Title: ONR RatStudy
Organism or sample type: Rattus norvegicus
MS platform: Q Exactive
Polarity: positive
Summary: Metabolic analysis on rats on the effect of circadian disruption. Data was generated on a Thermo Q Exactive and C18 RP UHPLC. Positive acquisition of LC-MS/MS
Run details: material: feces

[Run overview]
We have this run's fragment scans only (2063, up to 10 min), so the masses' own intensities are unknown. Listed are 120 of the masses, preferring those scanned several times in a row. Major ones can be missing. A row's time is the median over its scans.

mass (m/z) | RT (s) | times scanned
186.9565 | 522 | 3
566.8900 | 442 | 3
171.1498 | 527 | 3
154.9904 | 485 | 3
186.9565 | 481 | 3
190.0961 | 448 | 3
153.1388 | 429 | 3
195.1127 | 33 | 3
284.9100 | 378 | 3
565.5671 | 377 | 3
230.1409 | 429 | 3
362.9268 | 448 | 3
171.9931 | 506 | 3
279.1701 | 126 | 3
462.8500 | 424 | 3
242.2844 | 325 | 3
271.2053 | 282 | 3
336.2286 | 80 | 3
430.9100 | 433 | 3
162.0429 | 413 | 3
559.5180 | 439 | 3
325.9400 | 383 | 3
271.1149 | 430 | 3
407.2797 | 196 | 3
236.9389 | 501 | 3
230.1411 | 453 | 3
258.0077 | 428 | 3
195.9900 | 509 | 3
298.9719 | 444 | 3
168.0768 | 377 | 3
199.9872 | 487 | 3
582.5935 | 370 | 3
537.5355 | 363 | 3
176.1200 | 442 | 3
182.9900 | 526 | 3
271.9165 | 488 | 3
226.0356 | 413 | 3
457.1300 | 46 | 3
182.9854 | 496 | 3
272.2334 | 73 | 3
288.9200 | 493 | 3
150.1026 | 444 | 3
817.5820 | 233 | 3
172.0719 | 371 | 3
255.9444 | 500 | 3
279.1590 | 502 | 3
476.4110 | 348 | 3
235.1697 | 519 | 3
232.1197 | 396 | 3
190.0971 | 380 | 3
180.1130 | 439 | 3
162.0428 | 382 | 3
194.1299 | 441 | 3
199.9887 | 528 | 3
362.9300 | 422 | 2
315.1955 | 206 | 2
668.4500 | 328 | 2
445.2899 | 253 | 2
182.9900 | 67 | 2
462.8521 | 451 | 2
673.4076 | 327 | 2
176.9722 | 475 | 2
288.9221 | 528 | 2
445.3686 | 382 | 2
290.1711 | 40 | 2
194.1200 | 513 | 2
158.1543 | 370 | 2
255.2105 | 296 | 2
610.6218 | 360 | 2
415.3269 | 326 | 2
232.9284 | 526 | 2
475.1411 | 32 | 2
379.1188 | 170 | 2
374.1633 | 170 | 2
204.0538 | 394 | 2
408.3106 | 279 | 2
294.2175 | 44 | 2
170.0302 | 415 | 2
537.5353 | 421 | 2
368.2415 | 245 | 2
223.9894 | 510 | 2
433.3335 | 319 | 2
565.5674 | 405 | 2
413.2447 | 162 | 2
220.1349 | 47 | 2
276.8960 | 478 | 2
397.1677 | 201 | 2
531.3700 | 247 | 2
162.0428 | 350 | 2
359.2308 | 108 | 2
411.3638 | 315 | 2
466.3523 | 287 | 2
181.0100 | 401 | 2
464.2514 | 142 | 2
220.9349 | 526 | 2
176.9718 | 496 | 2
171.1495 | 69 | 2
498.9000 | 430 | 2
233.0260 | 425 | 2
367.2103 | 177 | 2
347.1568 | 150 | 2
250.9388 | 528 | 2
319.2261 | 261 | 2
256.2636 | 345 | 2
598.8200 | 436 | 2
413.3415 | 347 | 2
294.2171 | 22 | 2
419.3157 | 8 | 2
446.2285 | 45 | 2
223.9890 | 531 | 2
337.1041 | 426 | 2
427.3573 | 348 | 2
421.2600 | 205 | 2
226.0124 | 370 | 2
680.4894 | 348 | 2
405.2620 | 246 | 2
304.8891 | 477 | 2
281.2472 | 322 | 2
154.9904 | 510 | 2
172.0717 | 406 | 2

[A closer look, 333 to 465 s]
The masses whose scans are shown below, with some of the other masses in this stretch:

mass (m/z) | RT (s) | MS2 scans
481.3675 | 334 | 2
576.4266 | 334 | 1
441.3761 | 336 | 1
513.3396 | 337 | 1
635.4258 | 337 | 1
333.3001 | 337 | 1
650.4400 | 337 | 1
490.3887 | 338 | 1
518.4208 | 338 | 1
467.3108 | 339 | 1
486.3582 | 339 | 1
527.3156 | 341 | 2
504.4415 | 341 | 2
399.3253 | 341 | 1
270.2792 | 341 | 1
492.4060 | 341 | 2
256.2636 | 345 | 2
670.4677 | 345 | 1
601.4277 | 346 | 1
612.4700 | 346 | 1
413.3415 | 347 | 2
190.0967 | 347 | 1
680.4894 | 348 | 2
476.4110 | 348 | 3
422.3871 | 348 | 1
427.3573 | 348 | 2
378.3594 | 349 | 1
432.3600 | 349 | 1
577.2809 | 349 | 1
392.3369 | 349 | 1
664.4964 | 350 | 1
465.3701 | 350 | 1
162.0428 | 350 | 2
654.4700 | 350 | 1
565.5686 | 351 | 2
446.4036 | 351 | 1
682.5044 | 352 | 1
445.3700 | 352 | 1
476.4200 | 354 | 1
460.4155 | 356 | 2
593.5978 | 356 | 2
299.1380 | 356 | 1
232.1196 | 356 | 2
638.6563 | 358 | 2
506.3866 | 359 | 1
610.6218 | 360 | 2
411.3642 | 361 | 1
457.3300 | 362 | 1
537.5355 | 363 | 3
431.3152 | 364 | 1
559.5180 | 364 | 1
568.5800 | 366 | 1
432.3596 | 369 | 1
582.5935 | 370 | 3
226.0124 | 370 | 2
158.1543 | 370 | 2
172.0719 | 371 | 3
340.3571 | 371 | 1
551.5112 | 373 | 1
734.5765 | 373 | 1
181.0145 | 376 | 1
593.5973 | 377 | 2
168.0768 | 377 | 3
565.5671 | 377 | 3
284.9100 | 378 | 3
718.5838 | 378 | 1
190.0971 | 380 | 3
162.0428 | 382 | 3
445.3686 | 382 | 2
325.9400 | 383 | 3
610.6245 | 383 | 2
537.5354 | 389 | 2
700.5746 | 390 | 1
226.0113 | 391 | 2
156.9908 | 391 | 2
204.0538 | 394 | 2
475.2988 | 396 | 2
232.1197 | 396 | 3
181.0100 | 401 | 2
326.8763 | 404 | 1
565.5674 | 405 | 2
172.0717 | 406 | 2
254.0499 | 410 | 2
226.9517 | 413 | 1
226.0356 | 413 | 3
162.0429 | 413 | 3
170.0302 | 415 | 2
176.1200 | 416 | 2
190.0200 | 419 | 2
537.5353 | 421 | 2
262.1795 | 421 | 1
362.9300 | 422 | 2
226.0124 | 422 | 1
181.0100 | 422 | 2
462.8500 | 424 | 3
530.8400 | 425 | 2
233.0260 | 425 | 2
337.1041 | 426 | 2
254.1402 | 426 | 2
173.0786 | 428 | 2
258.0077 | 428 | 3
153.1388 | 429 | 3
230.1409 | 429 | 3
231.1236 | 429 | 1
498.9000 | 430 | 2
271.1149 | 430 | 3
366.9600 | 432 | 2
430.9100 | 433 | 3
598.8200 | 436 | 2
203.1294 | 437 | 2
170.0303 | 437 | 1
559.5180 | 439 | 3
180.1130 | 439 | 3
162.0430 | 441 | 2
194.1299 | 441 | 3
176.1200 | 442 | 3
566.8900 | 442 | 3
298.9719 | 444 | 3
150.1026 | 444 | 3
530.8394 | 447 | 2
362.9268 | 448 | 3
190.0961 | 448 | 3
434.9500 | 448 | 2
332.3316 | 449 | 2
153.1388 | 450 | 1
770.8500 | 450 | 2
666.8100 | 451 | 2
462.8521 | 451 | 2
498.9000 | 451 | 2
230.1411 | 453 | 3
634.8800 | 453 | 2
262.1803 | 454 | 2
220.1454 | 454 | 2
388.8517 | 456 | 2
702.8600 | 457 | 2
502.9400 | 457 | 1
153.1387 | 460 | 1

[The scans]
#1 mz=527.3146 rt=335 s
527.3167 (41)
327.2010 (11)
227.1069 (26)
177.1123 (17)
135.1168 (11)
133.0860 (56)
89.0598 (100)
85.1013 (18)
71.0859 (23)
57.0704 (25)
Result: Fragments with one fitting formula: 135.1168 C10H15+, 89.0598 C4H9O2+, 85.1013 C6H13+, 71.0859 C5H11+, 57.0704 C4H9+. Possible markers: 89.0598 (polyethylene glycol unit). No formula scored well. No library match.

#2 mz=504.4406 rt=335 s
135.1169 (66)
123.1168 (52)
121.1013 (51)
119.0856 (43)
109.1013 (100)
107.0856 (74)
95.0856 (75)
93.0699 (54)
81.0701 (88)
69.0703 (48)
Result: C32H58NO3+; most likely C32H54O3 as [M+NH4]+. No structure assigned.
Peak assignments: 135.1169 C10H15+ | 123.1168 C9H15+ | 121.1013 C9H13+ | 119.0856 C9H11+ | 109.1013 C8H13+ | 107.0856 C8H11+ | 95.0856 C7H11+ | 93.0699 C7H9+ | 81.0701 C6H9+ | 69.0703 C5H9+

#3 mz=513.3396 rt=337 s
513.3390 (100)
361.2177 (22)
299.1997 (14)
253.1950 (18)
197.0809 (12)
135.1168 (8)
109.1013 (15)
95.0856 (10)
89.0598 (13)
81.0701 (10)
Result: Fragments with one fitting formula: 135.1168 C10H15+, 109.1013 C8H13+, 95.0856 C7H11+, 89.0598 C4H9O2+, 81.0701 C6H9+. Possible markers: 89.0598 (polyethylene glycol unit). No formula scored well. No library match.

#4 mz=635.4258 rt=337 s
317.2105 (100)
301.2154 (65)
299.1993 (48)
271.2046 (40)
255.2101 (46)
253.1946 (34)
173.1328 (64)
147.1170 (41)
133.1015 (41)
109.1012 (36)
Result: Best ion formula, uncertain: C40H59O6+.
Peak assignments: 317.2105 C20H29O3+ | 301.2154 C20H29O2+ | 299.1993 C20H27O2+ | 271.2046 C19H27O+ | 255.2101 C19H27+ | 253.1946 C19H25+ | 173.1328 C13H17+ | 147.1170 C11H15+ | 133.1015 C10H13+ | 109.1012 C8H13+

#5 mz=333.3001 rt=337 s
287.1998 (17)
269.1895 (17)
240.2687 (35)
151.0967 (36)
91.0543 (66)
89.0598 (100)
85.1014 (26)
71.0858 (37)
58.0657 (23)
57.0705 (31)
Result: [M+H]+ of C19H40O4; a weak lead is 2-[2-(2-tridecoxyethoxy)ethoxy]ethanol, CCCCCCCCCCCCCOCCOCCOCCO or something close to it. Likely class: Organooxygen compounds.
Peak assignments: 151.0967 C6H15O4+ | 91.0543 C7H7+ | 85.1014 C6H13+ | 71.0858 C5H11+ | 57.0705 C4H9+

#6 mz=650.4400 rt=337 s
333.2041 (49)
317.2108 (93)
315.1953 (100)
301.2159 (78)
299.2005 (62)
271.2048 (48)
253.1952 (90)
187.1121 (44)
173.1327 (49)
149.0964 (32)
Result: Best ion formula, uncertain: C40H60NO6+.
Peak assignments: 333.2041 C20H29O4+ | 317.2108 C20H29O3+ | 315.1953 C20H27O3+ | 301.2159 C20H29O2+ | 299.2005 C20H27O2+ | 271.2048 C19H27O+ | 253.1952 C19H25+ | 187.1121 C13H15O+ | 173.1327 C13H17+ | 149.0964 C10H13O+

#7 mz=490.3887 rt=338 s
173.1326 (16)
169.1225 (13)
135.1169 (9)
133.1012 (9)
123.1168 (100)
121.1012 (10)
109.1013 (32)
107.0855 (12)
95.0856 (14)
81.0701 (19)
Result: C30H52NO4+; most likely C30H48O4 as [M+NH4]+. No structure assigned. Likely class: Prenol lipids.
Peak assignments: 173.1326 C13H17+ | 169.1225 C10H17O2+ | 135.1169 C10H15+ | 133.1012 C10H13+ | 123.1168 C9H15+ | 121.1012 C9H13+ | 109.1013 C8H13+ | 107.0855 C8H11+ | 95.0856 C7H11+ | 81.0701 C6H9+

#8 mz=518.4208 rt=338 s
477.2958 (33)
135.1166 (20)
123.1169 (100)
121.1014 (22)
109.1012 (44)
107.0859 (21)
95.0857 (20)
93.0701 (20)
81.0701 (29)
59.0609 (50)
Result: C32H56NO4+; most likely C32H52O4 as [M+NH4]+. No structure assigned.
Peak assignments: 135.1166 C10H15+ | 123.1169 C9H15+ | 121.1014 C9H13+ | 109.1012 C8H13+ | 107.0859 C8H11+ | 95.0857 C7H11+ | 93.0701 C7H9+ | 81.0701 C6H9+

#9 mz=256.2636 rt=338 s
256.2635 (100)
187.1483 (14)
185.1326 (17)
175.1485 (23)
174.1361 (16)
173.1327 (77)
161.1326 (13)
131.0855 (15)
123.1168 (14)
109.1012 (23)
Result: Composition C16H34NO+; not identified further.

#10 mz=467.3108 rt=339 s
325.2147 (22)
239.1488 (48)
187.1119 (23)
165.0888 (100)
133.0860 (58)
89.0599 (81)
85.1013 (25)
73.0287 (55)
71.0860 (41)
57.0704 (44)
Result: Fragments with one fitting formula: 89.0599 C4H9O2+, 85.1013 C6H13+, 73.0287 C3H5O2+, 71.0860 C5H11+, 57.0704 C4H9+. Possible markers: 89.0599 (polyethylene glycol unit). No formula scored well. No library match.

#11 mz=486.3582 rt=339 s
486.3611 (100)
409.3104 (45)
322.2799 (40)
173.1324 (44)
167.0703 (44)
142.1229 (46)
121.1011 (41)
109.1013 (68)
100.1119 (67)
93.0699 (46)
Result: Composition C30H48NO4+; not identified further.
Peak assignments: 486.3611 precursor | 409.3104 C28H41O2+ (loss of C2H7NO2) | 173.1324 C13H17+ | 167.0703 C9H11O3+ | 142.1229 C8H16NO+ | 121.1011 C9H13+ | 109.1013 C8H13+ | 100.1119 C6H14N+ | 93.0699 C7H9+

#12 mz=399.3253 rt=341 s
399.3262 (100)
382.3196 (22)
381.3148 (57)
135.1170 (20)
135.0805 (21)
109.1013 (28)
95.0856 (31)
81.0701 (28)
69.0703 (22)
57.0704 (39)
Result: Composition C27H43O2+; not identified further. Likely class: Steroids and steroid derivatives.
Peak assignments: 399.3262 precursor | 381.3148 C27H41O+ (loss of H2O) | 135.1170 C10H15+ | 135.0805 C9H11O+ | 109.1013 C8H13+ | 95.0856 C7H11+ | 81.0701 C6H9+ | 69.0703 C5H9+ | 57.0704 C4H9+
Chance of each structure: CC(C)CCCC(C)C1CCC2C3C=CC4=CC(=O)C(O)CC4(C)C3CCC12C as [M+H]+ 9% | Calcitriol, C=C1C(=CC=C2CCCC3(C)C2CCC3C(C)CCCC(C)(C)O)CC(O)CC1O as [M+H-H2O]+ 7% | C=C1CCC(O)C(O)C1=CC=C1CCCC2(C)C1CCC2C(C)CCCC(C)(C)O as [M+H-H2O]+ 5% | none of these 79%

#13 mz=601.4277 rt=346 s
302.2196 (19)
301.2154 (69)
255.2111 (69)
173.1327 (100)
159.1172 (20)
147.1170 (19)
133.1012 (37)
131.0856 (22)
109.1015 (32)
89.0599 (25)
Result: Composition C40H57O4+; not identified further.
Peak assignments: 301.2154 C20H29O2+ | 255.2111 C19H27+ | 173.1327 C13H17+ | 159.1172 C12H15+ | 147.1170 C11H15+ | 133.1012 C10H13+ | 131.0856 C10H11+ | 109.1015 C8H13+

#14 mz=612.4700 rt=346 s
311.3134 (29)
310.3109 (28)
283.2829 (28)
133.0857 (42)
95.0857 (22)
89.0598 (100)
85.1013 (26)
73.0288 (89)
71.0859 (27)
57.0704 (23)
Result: Composition C31H66NO10+; not identified further. This scan alone may not settle the call.
Peak assignments: 310.3109 C20H40NO+ | 133.0857 C6H13O3+ | 95.0857 C7H11+ | 89.0598 C4H9O2+ | 85.1013 C6H13+ | 73.0288 C3H5O2+ | 71.0859 C5H11+ | 57.0704 C4H9+

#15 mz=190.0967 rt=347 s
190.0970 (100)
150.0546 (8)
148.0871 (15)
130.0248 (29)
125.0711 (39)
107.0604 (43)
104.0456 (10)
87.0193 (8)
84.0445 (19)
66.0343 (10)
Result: C10H12N3O+; most likely C10H11N3O as [M+H]+. No structure assigned.
Peak assignments: 190.0970 precursor | 148.0871 C8H10N3+ (loss of C2H2O) | 125.0711 C6H9N2O+ (loss of C4H3N) | 107.0604 C6H7N2+ (loss of C4H5NO) | 84.0445 C4H6NO+ | 66.0343 C4H4N+
Chance of each structure for C10H11N3O [M+H]+: Cc1cc(C)n2c(=O)cc(C)nc2n1 (in silico) 22% | none of these 78%

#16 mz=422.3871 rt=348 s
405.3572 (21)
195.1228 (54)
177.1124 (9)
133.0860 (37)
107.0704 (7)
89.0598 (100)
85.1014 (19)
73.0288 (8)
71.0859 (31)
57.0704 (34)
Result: Best ion formula, uncertain: C23H52NO5+. This scan alone may not settle the call.
Peak assignments: 405.3572 C23H49O5+ (loss of NH3) | 195.1228 C8H19O5+ | 107.0704 C4H11O3+ | 85.1014 C6H13+ | 73.0288 C3H5O2+ | 71.0859 C5H11+ | 57.0704 C4H9+
Chance of each structure for C23H48O5 [M+NH4]+: 2-[2-[2-(2-pentadecoxyethoxy)ethoxy]ethoxy]ethanol, CCCCCCCCCCCCCCCOCCOCCOCCOCCO 30% | none of these 70%

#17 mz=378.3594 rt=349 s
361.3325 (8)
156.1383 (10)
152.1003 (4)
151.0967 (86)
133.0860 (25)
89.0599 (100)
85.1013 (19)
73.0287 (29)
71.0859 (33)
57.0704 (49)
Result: Likely 2-[2-(2-pentadecoxyethoxy)ethoxy]ethanol, CCCCCCCCCCCCCCCOCCOCCOCCO or a close isomer (C21H44O4, [M+NH4]+). Likely class: Organooxygen compounds.
Peak assignments: 361.3325 C21H45O4+ (loss of NH3) | 156.1383 C9H18NO+ | 151.0967 C6H15O4+ | 85.1013 C6H13+ | 73.0287 C3H5O2+ | 71.0859 C5H11+ | 57.0704 C4H9+

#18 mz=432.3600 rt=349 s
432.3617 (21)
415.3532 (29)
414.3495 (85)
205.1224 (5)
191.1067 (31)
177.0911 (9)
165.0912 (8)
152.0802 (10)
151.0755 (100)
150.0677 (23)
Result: Precursor loses H2O to 414.3495. Ranked ion formulas (unconfirmed): C26H46N3O2+ 0.72. Top candidate: [M+H]+ of C26H45N3O2. Under C26H46N3O2+: fragment formulas: 414.3495 C26H44N3O+, 205.1224 C13H17O2+, 191.1067 C12H15O2+, 177.0911 C11H13O2+, 165.0912 C10H13O2+, 151.0755 C9H11O2+. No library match.

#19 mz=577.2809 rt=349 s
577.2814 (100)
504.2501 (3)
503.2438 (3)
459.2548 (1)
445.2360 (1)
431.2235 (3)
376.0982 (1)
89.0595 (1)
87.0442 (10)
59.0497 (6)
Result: Best ion formula, uncertain: C35H37N4O4+.
Peak assignments: 577.2814 precursor | 504.2501 C34H34NO3+ (loss of CH3N3O) | 503.2438 C32H31N4O2+ (loss of C3H6O2) | 431.2235 C29H27N4+ | 376.0982 C25H14NO3+ | 87.0442 C4H7O2+ | 59.0497 C3H7O+
Chance of each structure for C35H36N4O4 [M+H]+: C=CC1=C(C)C2=NC1=CC1=NC(=CC3=NC(=CC4=NC(=C2)C(C)=C4C)C(C)=C3CCC(=O)OC)C(CCC(=O)OC)=C1C (in silico) 13% | none of these 87%

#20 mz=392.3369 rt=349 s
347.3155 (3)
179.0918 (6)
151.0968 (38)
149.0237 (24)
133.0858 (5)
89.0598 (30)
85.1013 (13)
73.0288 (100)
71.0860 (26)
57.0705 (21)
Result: C21H46NO5+; most likely C21H42O5 as [M+NH4]+. No structure assigned.
Peak assignments: 179.0918 C7H15O5+ | 151.0968 C6H15O4+ | 85.1013 C6H13+ | 73.0288 C3H5O2+ | 71.0860 C5H11+ | 57.0705 C4H9+
Chance of each structure for C21H42O5 [M+NH4]+: CCCCCCCCCCCCCCOCCOCCOCCOC=O (in silico) 17% | none of these 83%

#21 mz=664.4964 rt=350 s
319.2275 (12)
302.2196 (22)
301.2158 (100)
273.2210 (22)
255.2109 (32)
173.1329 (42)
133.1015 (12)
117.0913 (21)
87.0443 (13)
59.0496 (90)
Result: Best ion formula, uncertain: C33H71NNaO10+. This ion alone may not settle the call.
Peak assignments: 319.2275 C20H31O3+ | 255.2109 C19H27+ | 173.1329 C13H17+ | 133.1015 C10H13+ | 117.0913 C6H13O2+ | 87.0443 C4H7O2+ | 59.0496 C3H7O+

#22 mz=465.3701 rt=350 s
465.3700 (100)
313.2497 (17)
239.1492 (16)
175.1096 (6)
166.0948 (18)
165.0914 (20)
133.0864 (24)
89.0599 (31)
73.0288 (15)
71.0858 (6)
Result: C30H50NaO2+; most likely C30H50O2 as [M+Na]+. No structure assigned. This ion alone may not settle the call.
Peak assignments: 465.3700 precursor | 313.2497 C20H34NaO+ | 175.1096 C10H16NaO+ | 165.0914 C10H13O2+ | 73.0288 C3H5O2+ | 71.0858 C5H11+

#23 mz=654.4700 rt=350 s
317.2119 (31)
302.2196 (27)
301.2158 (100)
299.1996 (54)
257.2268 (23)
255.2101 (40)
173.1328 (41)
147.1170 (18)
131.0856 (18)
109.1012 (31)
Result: C40H64NO6+; most likely C40H60O6 as [M+NH4]+. No structure assigned.
Peak assignments: 317.2119 C20H29O3+ | 301.2158 C20H29O2+ | 299.1996 C20H27O2+ | 257.2268 C19H29+ | 255.2101 C19H27+ | 173.1328 C13H17+ | 147.1170 C11H15+ | 131.0856 C10H11+ | 109.1012 C8H13+

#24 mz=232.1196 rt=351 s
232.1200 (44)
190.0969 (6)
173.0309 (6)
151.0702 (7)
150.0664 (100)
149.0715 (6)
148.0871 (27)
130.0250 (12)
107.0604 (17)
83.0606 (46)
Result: C11H14N5O+; most likely C11H13N5O as [M+H]+. No structure assigned.
Peak assignments: 232.1200 precursor | 190.0969 C10H12N3O+ (loss of CH2N2) | 150.0664 C7H8N3O+ (loss of C4H6N2) | 149.0715 C8H9N2O+ (loss of C3H5N3) | 148.0871 C8H10N3+ (loss of C3H4N2O) | 107.0604 C6H7N2+ | 83.0606 C4H7N2+

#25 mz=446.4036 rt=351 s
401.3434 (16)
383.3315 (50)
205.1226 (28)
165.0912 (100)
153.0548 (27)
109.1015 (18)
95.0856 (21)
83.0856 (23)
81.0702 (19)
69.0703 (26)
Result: Fragments with one fitting formula: 109.1015 C8H13+, 95.0856 C7H11+, 83.0856 C6H11+, 81.0702 C6H9+, 69.0703 C5H9+. No formula scored well. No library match.

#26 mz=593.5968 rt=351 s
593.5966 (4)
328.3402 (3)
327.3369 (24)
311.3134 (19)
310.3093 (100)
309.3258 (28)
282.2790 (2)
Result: Likely CCCCCCCCCCCCCCCCCC(=O)NCCNC(=O)CCCCCCCCCCCCCCCCC or a close isomer (C38H76N2O2, [M+H]+). Likely class: Fatty Acyls.
Peak assignments: 593.5966 precursor | 327.3369 C20H43N2O+ | 310.3093 C20H40NO+ | 309.3258 C20H41N2+

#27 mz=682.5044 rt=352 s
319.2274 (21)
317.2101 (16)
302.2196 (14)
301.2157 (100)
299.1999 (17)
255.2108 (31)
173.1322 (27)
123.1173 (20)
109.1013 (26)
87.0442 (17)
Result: Ranked ion formulas (unconfirmed): C42H68NO6+ 0.51. Under C42H68NO6+: assigned product ions: 319.2274 C20H31O3+, 317.2101 C20H29O3+, 301.2157 C20H29O2+, 299.1999 C20H27O2+, 255.2108 C19H27+, 173.1322 C13H17+, 123.1173 C9H15+, 109.1013 C8H13+, 87.0442 C4H7O2+. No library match.

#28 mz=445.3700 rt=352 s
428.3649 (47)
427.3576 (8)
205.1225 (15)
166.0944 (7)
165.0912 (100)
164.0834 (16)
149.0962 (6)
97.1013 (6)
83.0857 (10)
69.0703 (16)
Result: C29H49O3+; most likely C29H48O3 as [M+H]+. No structure assigned. Likely class: Prenol lipids.
Peak assignments: 428.3649 C29H48O2+• | 427.3576 C29H47O2+ (loss of H2O) | 205.1225 C13H17O2+ | 165.0912 C10H13O2+ | 164.0834 C10H12O2+• | 149.0962 C10H13O+ | 97.1013 C7H13+ | 83.0857 C6H11+ | 69.0703 C5H9+
Chance of each structure for C29H48O3 [M+H]+: Cc1c(C)c2c(c(C)c1O)CC(=O)C(C)(CCCC(C)CCCC(C)CCCC(C)C)O2 17% | Cc1c(C)c2c(c(C)c1O)CCC(C)(CCCC(C)CCCC(C)CCCC1(C)CO1)O2 (in silico) 6% | none of these 77%

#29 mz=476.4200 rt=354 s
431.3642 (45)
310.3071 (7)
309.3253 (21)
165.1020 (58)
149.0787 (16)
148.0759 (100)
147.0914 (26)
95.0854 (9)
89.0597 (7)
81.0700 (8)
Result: C29H54N3O2+; most likely C29H50N2O2 as [M+NH4]+. No structure assigned.
Peak assignments: 431.3642 C27H47N2O2+ (loss of C2H7N) | 309.3253 C20H41N2+ | 165.1020 C9H13N2O+ | 148.0759 C9H10NO+ | 147.0914 C9H11N2+ | 95.0854 C7H11+ | 81.0700 C6H9+
Chance of each structure for C29H50N2O2 [M+NH4]+: CCCCCCCCCCCCCCCCCCCC(=O)NCCNC(=O)c1ccccc1 (in silico) 22% | none of these 78%

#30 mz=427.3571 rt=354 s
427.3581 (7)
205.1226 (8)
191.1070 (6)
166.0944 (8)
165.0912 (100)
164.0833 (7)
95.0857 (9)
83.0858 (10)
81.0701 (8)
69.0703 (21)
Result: Appears at about the same time as scan 28, and together they fit one molecule, C29H48O3, as [M+H]+ there and [M+H-H2O]+ here. So this ion is probably C29H47O2+.
Peak assignments: 427.3581 precursor | 205.1226 C13H17O2+ | 191.1070 C12H15O2+ | 165.0912 C10H13O2+ | 95.0857 C7H11+ | 83.0858 C6H11+ | 81.0701 C6H9+ | 69.0703 C5H9+

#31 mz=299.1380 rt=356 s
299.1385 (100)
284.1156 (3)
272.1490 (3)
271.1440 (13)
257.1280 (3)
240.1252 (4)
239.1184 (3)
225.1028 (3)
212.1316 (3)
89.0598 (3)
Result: C17H19N2O3+; most likely C17H18N2O3 as [M+H]+. No structure assigned. This scan alone may not settle the call.
Peak assignments: 299.1385 precursor | 284.1156 C16H16N2O3+• | 271.1440 C16H19N2O2+ (loss of CO) | 257.1280 C15H17N2O2+ (loss of C2H2O) | 240.1252 C15H16N2O+• | 239.1184 C15H15N2O+ (loss of C2H4O2) | 225.1028 C14H13N2O+ (loss of C3H6O2) | 212.1316 C14H16N2+•

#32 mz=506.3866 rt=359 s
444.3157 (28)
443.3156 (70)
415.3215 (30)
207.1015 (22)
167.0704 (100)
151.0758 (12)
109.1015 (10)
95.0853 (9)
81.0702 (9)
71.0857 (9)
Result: Best ion formula, uncertain: C30H52NO5+.
Peak assignments: 443.3156 C28H43O4+ | 415.3215 C27H43O3+ (loss of C3H9NO2) | 207.1015 C12H15O3+ | 167.0704 C9H11O3+ | 151.0758 C9H11O2+ | 109.1015 C8H13+ | 95.0853 C7H11+ | 81.0702 C6H9+ | 71.0857 C5H11+

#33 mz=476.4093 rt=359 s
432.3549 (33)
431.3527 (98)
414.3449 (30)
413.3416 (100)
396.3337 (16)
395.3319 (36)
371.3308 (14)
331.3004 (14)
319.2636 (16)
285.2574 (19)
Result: Best ion formula, uncertain: C30H54NO3+.
Peak assignments: 431.3527 C28H47O3+ (loss of C2H7N) | 413.3416 C28H45O2+ | 395.3319 C28H43O+ | 371.3308 C26H43O+ | 331.3004 C23H39O+ | 319.2636 C21H35O2+ | 285.2574 C21H33+

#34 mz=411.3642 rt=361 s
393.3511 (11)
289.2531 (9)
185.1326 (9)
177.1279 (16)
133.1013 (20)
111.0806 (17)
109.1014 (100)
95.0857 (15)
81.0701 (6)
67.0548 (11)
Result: Best ion formula, uncertain: C29H47O+.
Peak assignments: 393.3511 C29H45+ (loss of H2O) | 289.2531 C20H33O+ | 185.1326 C14H17+ | 177.1279 C12H17O+ | 133.1013 C10H13+ | 111.0806 C7H11O+ | 109.1014 C8H13+ | 95.0857 C7H11+ | 81.0701 C6H9+ | 67.0548 C5H7+

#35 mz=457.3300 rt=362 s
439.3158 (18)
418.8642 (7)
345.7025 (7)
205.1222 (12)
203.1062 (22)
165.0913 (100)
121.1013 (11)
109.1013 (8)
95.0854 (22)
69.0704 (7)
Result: Best ion formula, uncertain: C29H45O4+. Likely class: Prenol lipids.
Peak assignments: 205.1222 C13H17O2+ | 203.1062 C13H15O2+ | 165.0913 C10H13O2+ | 121.1013 C9H13+ | 109.1013 C8H13+ | 95.0854 C7H11+ | 69.0704 C5H9+
Chance of each structure for C29H44O4 [M+H]+: CC(=CCCC(C)=CCCC1(C)CCc2c(C)c(O)c(C)c(C)c2O1)CCC=C(CO)CO 27% | CC(=CCCC1(C)CCc2c(C)c(O)c(C)c(C)c2O1)CCC=C(C)CCCC(C)C(=O)O (in silico) 7% | none of these 66%

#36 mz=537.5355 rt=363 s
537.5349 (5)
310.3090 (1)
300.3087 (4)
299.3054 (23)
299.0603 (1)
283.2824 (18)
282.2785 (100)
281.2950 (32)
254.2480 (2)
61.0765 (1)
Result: [M+H]+ of C34H68N2O2; a weak lead is N-[2-(hexadecanoylamino)ethyl]hexadecanamide, CCCCCCCCCCCCCCCC(=O)NCCNC(=O)CCCCCCCCCCCCCCC or something close to it. Likely class: Fatty Acyls.
Peak assignments: 537.5349 precursor | 299.3054 C18H39N2O+ | 282.2785 C18H36NO+ | 281.2950 C18H37N2+

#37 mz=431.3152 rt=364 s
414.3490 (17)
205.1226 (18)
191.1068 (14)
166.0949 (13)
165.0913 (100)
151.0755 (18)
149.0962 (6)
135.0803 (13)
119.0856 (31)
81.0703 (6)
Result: C27H43O4+; most likely C27H42O4 as [M+H]+. No structure assigned. Likely class: Prenol lipids.
Peak assignments: 205.1226 C13H17O2+ | 191.1068 C12H15O2+ | 165.0913 C10H13O2+ | 151.0755 C9H11O2+ | 149.0962 C10H13O+ | 135.0803 C9H11O+ | 119.0856 C9H11+ | 81.0703 C6H9+
Chance of each structure for C27H42O4 [M+H]+: COC(=O)CCC(C)=CCCC(C)CCCC1(C)CCc2c(C)c(O)c(C)c(C)c2O1 (in silico) 9% | Cc1c(C)c2c(c(C)c1OCCC(=O)O)CCC(C)(C=CCC(C)CCCC(C)C)O2 6% | CCCCCCCC=CC1(C)CCc2c(C)c(OCCCCC(=O)O)c(C)c(C)c2O1 4% | none of these 81%

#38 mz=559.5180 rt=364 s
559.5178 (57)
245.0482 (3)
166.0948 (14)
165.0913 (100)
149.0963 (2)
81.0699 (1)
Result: Appears at about the same time as scan 36, and the two masses fit one molecule, C34H68N2O2, as [M+H]+ there and [M+Na]+ here. [M+Na]+ of C34H68N2O2; a weak lead is N-[2-(hexadecanoylamino)ethyl]hexadecanamide, CCCCCCCCCCCCCCCC(=O)NCCNC(=O)CCCCCCCCCCCCCCC or something close to it. Likely class: Fatty Acyls. This ion alone may not settle the call.
Peak assignments: 559.5178 precursor | 165.0913 C10H13O2+

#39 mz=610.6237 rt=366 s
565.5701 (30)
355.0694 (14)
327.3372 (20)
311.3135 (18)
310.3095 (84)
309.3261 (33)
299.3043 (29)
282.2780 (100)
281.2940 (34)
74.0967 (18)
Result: This mass peaks at the same time as that of scan 26, and together they fit one molecule, C38H76N2O2, as [M+H]+ there and [M+NH4]+ here. That would make the ion C38H80N3O2+.
Peak assignments: 565.5701 C36H73N2O2+ (loss of C2H7N) | 327.3372 C20H43N2O+ | 310.3095 C20H40NO+ | 309.3261 C20H41N2+ | 299.3043 C18H39N2O+ | 282.2780 C18H36NO+ | 281.2940 C18H37N2+ | 74.0967 C4H12N+

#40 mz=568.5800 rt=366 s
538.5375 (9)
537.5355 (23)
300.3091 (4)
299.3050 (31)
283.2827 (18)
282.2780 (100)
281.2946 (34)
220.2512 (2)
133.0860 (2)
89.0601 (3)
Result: [M+NH4]+ of C35H70N2O2; a weak lead is N-[2-(hexadecanoylamino)ethyl]heptadecanamide, CCCCCCCCCCCCCCCCC(=O)NCCNC(=O)CCCCCCCCCCCCCCC or something close to it.
Peak assignments: 537.5355 C34H69N2O2+ (loss of CH5N) | 299.3050 C18H39N2O+ | 282.2780 C18H36NO+ | 281.2946 C18H37N2+

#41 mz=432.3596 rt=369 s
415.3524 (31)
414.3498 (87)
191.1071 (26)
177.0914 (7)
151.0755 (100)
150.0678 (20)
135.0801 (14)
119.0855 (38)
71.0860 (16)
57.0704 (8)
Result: Precursor loses H2O to 414.3498. Ranked ion formulas (unconfirmed): C26H46N3O2+ 0.75. Top candidate: [M+H]+ of C26H45N3O2. Under C26H46N3O2+: assigned ions: 414.3498 C26H44N3O+, 191.1071 C12H15O2+, 177.0914 C11H13O2+, 151.0755 C9H11O2+, 135.0801 C9H11O+, 119.0855 C9H11+, 71.0860 C5H11+, 57.0704 C4H9+. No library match.

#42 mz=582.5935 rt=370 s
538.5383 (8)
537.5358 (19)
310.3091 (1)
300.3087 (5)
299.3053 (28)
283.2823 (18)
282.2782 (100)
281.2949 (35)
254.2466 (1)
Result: Likely N-[2-(hexadecanoylamino)ethyl]octadecanamide, CCCCCCCCCCCCCCCCCC(=O)NCCNC(=O)CCCCCCCCCCCCCCC or a close isomer (C36H72N2O2, [M+NH4]+).
Peak assignments: 537.5358 C34H69N2O2+ (loss of C2H7N) | 299.3053 C18H39N2O+ | 282.2782 C18H36NO+ | 281.2949 C18H37N2+

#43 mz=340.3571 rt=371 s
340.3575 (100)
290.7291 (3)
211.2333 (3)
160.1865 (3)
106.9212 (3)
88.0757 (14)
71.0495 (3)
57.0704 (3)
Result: Best ion formula, uncertain: C22H46NO+.
Peak assignments: 340.3575 precursor | 88.0757 C4H10NO+ | 71.0495 C4H7O+ | 57.0704 C4H9+
Chance of each structure for C22H45NO [M+H]+: Docosanamide, CCCCCCCCCCCCCCCCCCCCCC(N)=O 17% | N-octadecylbutanamide, CCCCCCCCCCCCCCCCCCNC(=O)CCC 9% | 4-octadecylmorpholine, CCCCCCCCCCCCCCCCCCN1CCOCC1 7% | 4-(16-methylheptadecyl)morpholine, CC(C)CCCCCCCCCCCCCCCN1CCOCC1 3% | none of these 64%

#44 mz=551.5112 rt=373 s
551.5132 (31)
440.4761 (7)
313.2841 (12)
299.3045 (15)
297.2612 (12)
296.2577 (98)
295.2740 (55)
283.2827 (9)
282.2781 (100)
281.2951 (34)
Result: Best ion formula, uncertain: C34H67N2O3+.
Peak assignments: 551.5132 precursor | 313.2841 C18H37N2O2+ | 299.3045 C18H39N2O+ | 296.2577 C18H34NO2+ | 295.2740 C18H35N2O+ | 282.2781 C18H36NO+ | 281.2951 C18H37N2+

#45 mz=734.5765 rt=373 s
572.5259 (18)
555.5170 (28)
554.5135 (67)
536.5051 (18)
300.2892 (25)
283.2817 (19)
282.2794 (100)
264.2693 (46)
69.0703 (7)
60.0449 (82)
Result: C40H80NO10+; most likely C40H79NO10 as [M+H]+. No structure assigned.
Peak assignments: 572.5259 C34H70NO5+ | 554.5135 C34H68NO4+ | 536.5051 C34H66NO3+ | 300.2892 C18H38NO2+ | 282.2794 C18H36NO+ | 264.2693 C18H34N+ | 69.0703 C5H9+ | 60.0449 C2H6NO+

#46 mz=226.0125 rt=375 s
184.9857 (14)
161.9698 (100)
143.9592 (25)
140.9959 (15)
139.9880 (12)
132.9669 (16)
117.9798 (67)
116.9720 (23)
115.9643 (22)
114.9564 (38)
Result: Reads as inorganic or metal-containing ion.

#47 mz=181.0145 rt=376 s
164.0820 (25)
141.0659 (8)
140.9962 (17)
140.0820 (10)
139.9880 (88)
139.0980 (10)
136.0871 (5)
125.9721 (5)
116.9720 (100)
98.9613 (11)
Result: Probably not a sample metabolite as such: nickel adduct ion, NiC6H9N3+.

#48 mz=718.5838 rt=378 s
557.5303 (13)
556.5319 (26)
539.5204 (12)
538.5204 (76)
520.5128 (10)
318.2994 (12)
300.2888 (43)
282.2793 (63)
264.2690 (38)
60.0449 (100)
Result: [M+H]+ of HexCer 34:0;O3, C40H79NO9.
Peak assignments: 557.5303 C38H69O2+ | 556.5319 C34H70NO4+ | 539.5204 C38H67O+ | 538.5204 C34H68NO3+ | 520.5128 C34H66NO2+ | 318.2994 C18H40NO3+ | 300.2888 C18H38NO2+ | 282.2793 C18H36NO+ | 264.2690 C18H34N+ | 60.0449 C2H6NO+

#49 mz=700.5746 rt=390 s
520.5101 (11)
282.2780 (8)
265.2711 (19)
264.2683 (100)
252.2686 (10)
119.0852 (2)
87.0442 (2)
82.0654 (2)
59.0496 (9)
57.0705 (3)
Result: Level 3: HexCer 18:1;O2/16:0 | C40H77NO8 | [M+H]+.
Peak assignments: 520.5101 C34H66NO2+ | 282.2780 C18H36NO+ | 264.2683 C18H34N+ | 252.2686 C17H34N+ | 59.0496 C3H7O+

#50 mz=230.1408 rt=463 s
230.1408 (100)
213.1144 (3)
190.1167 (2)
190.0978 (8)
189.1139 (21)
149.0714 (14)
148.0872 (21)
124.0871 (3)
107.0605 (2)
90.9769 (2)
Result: Composition C12H16N5+; not identified further.
Peak assignments: 230.1408 precursor | 213.1144 C12H13N4+ (loss of NH3) | 189.1139 C10H13N4+ (loss of C2H3N) | 148.0872 C8H10N3+ (loss of C4H6N2) | 124.0871 C6H10N3+ | 107.0605 C6H7N2+

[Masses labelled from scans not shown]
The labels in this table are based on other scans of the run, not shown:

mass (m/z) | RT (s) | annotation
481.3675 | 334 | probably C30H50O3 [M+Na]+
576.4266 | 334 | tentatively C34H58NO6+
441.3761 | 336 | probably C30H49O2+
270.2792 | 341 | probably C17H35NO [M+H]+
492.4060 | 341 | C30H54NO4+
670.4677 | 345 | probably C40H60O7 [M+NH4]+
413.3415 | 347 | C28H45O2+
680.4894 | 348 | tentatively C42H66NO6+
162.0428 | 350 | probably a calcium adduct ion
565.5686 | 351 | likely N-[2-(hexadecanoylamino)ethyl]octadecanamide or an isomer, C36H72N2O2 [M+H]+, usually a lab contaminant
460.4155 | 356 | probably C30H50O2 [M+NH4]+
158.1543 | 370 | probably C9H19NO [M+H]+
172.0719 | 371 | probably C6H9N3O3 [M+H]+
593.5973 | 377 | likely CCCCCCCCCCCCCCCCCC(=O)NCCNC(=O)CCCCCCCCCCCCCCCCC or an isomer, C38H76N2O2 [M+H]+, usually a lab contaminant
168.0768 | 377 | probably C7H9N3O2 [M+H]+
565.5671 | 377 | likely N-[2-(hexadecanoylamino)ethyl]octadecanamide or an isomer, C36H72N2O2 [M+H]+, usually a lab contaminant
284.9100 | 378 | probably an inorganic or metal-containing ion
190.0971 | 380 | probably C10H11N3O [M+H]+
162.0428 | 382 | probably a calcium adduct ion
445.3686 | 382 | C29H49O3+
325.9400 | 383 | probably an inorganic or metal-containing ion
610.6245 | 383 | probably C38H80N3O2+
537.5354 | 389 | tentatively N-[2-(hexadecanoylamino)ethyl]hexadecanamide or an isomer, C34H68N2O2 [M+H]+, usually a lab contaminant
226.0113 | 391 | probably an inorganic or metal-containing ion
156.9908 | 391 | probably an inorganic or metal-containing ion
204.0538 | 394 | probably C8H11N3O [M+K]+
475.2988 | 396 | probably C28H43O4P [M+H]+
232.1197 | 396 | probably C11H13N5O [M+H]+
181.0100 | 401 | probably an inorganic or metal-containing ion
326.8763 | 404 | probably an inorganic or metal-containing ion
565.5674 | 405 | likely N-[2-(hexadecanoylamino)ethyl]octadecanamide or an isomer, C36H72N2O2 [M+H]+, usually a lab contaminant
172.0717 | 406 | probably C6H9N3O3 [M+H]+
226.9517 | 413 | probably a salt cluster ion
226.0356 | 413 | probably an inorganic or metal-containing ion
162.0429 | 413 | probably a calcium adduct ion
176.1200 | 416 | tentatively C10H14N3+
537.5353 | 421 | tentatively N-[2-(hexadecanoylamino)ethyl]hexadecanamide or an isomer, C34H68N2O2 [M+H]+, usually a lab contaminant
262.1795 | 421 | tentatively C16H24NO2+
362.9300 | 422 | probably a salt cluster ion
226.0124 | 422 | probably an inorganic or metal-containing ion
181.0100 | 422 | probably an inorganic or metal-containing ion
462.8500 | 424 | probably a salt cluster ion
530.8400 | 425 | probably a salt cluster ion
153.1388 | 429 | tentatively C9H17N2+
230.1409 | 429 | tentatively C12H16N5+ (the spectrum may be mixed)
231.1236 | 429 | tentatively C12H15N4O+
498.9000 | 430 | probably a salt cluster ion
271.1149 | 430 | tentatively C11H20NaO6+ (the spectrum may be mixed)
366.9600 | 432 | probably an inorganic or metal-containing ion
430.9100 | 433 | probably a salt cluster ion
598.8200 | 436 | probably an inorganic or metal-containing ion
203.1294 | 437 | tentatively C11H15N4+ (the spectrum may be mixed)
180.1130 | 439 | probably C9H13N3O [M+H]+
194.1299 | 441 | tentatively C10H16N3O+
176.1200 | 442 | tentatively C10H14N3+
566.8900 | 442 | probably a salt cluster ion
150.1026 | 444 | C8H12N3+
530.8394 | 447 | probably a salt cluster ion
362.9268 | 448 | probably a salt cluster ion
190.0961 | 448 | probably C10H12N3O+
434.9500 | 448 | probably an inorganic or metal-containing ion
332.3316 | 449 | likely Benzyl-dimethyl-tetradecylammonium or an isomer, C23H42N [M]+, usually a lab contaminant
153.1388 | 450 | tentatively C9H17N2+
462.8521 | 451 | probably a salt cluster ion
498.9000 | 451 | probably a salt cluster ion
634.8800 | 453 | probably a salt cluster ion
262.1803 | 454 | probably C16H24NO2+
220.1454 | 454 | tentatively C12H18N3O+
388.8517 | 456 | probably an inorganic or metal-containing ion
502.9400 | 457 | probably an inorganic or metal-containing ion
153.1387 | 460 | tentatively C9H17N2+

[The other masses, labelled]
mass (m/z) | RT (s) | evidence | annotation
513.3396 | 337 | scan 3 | unknown
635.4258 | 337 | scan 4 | tentatively C40H59O6+
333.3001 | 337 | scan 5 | tentatively 2-[2-(2-tridecoxyethoxy)ethoxy]ethanol or an isomer, C19H40O4 [M+H]+, usually a lab contaminant
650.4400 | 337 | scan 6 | tentatively C40H60NO6+
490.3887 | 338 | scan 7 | probably C30H48O4 [M+NH4]+
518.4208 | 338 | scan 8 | probably C32H52O4 [M+NH4]+
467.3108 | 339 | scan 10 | unknown
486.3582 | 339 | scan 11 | C30H48NO4+
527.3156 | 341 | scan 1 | unknown
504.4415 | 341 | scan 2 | probably C32H54O3 [M+NH4]+
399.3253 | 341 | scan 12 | C27H43O2+
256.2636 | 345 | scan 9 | probably C16H34NO+
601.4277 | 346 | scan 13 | C40H57O4+
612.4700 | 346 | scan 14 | probably C31H66NO10+
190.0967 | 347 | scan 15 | probably C10H11N3O [M+H]+
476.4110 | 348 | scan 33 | tentatively C30H54NO3+
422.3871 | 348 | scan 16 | tentatively C23H52NO5+
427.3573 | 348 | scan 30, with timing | probably [M+H-H2O]+ of the molecule that gives 445.3700 (C29H48O3)
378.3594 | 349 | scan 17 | likely 2-[2-(2-pentadecoxyethoxy)ethoxy]ethanol or an isomer, C21H44O4 [M+NH4]+, usually a lab contaminant
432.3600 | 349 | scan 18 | unknown
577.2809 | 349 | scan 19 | tentatively C35H37N4O4+
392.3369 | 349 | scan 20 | probably C21H42O5 [M+NH4]+
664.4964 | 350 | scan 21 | tentatively C33H71NNaO10+
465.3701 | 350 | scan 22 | probably C30H50O2 [M+Na]+
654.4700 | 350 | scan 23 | probably C40H60O6 [M+NH4]+
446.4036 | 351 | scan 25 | unknown
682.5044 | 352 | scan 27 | unknown
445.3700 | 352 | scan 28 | probably C29H48O3 [M+H]+
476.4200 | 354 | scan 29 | probably C29H50N2O2 [M+NH4]+
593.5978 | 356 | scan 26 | likely CCCCCCCCCCCCCCCCCC(=O)NCCNC(=O)CCCCCCCCCCCCCCCCC or an isomer, C38H76N2O2 [M+H]+, usually a lab contaminant
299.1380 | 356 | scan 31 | probably C17H18N2O3 [M+H]+
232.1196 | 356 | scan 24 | probably C11H13N5O [M+H]+
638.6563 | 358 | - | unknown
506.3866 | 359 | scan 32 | tentatively C30H52NO5+
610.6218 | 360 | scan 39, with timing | probably [M+NH4]+ of the molecule that gives 593.5978 (C38H76N2O2), usually a lab contaminant
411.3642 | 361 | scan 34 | tentatively C29H47O+
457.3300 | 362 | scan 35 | tentatively C29H45O4+
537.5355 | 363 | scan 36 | tentatively N-[2-(hexadecanoylamino)ethyl]hexadecanamide or an isomer, C34H68N2O2 [M+H]+, usually a lab contaminant
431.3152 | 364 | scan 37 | probably C27H42O4 [M+H]+
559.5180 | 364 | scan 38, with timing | probably [M+Na]+ of the molecule that gives 537.5355 (tentatively N-[2-(hexadecanoylamino)ethyl]hexadecanamide or an isomer), usually a lab contaminant
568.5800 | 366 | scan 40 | tentatively N-[2-(hexadecanoylamino)ethyl]heptadecanamide or an isomer, C35H70N2O2 [M+NH4]+, usually a lab contaminant
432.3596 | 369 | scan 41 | unknown
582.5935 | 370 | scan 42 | likely N-[2-(hexadecanoylamino)ethyl]octadecanamide or an isomer, C36H72N2O2 [M+NH4]+, usually a lab contaminant
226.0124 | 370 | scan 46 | probably an inorganic or metal-containing ion
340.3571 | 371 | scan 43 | tentatively C22H46NO+
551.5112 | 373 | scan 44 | tentatively C34H67N2O3+
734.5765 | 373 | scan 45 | probably C40H79NO10 [M+H]+
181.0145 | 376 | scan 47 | probably a nickel adduct ion
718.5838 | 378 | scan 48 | HexCer 34:0;O3, C40H79NO9 [M+H]+
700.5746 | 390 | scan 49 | HexCer 18:1;O2/16:0, C40H77NO8 [M+H]+
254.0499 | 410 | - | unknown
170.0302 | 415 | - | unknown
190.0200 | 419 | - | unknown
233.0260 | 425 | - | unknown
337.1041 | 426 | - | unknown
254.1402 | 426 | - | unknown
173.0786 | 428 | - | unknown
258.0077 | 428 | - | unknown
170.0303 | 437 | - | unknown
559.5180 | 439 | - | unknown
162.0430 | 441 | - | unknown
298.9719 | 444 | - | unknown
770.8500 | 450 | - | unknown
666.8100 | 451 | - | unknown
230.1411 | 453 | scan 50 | C12H16N5+
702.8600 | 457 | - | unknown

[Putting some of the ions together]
- At 352 s, 2 masses probably come from one molecule, C29H48O3: 445.3700 [M+H]+ and 427.3573 [M+H-H2O]+.
- At 356 s, 2 masses probably come from one molecule, likely CCCCCCCCCCCCCCCCCC(=O)NCCNC(=O)CCCCCCCCCCCCCCCCC or an isomer (C38H76N2O2), usually a lab contaminant: 593.5978 [M+H]+ and 610.6218 [M+NH4]+.
- At 363 s, 2 masses probably come from one molecule, tentatively N-[2-(hexadecanoylamino)ethyl]hexadecanamide or an isomer (C34H68N2O2), usually a lab contaminant: 537.5355 [M+H]+ and 559.5180 [M+Na]+.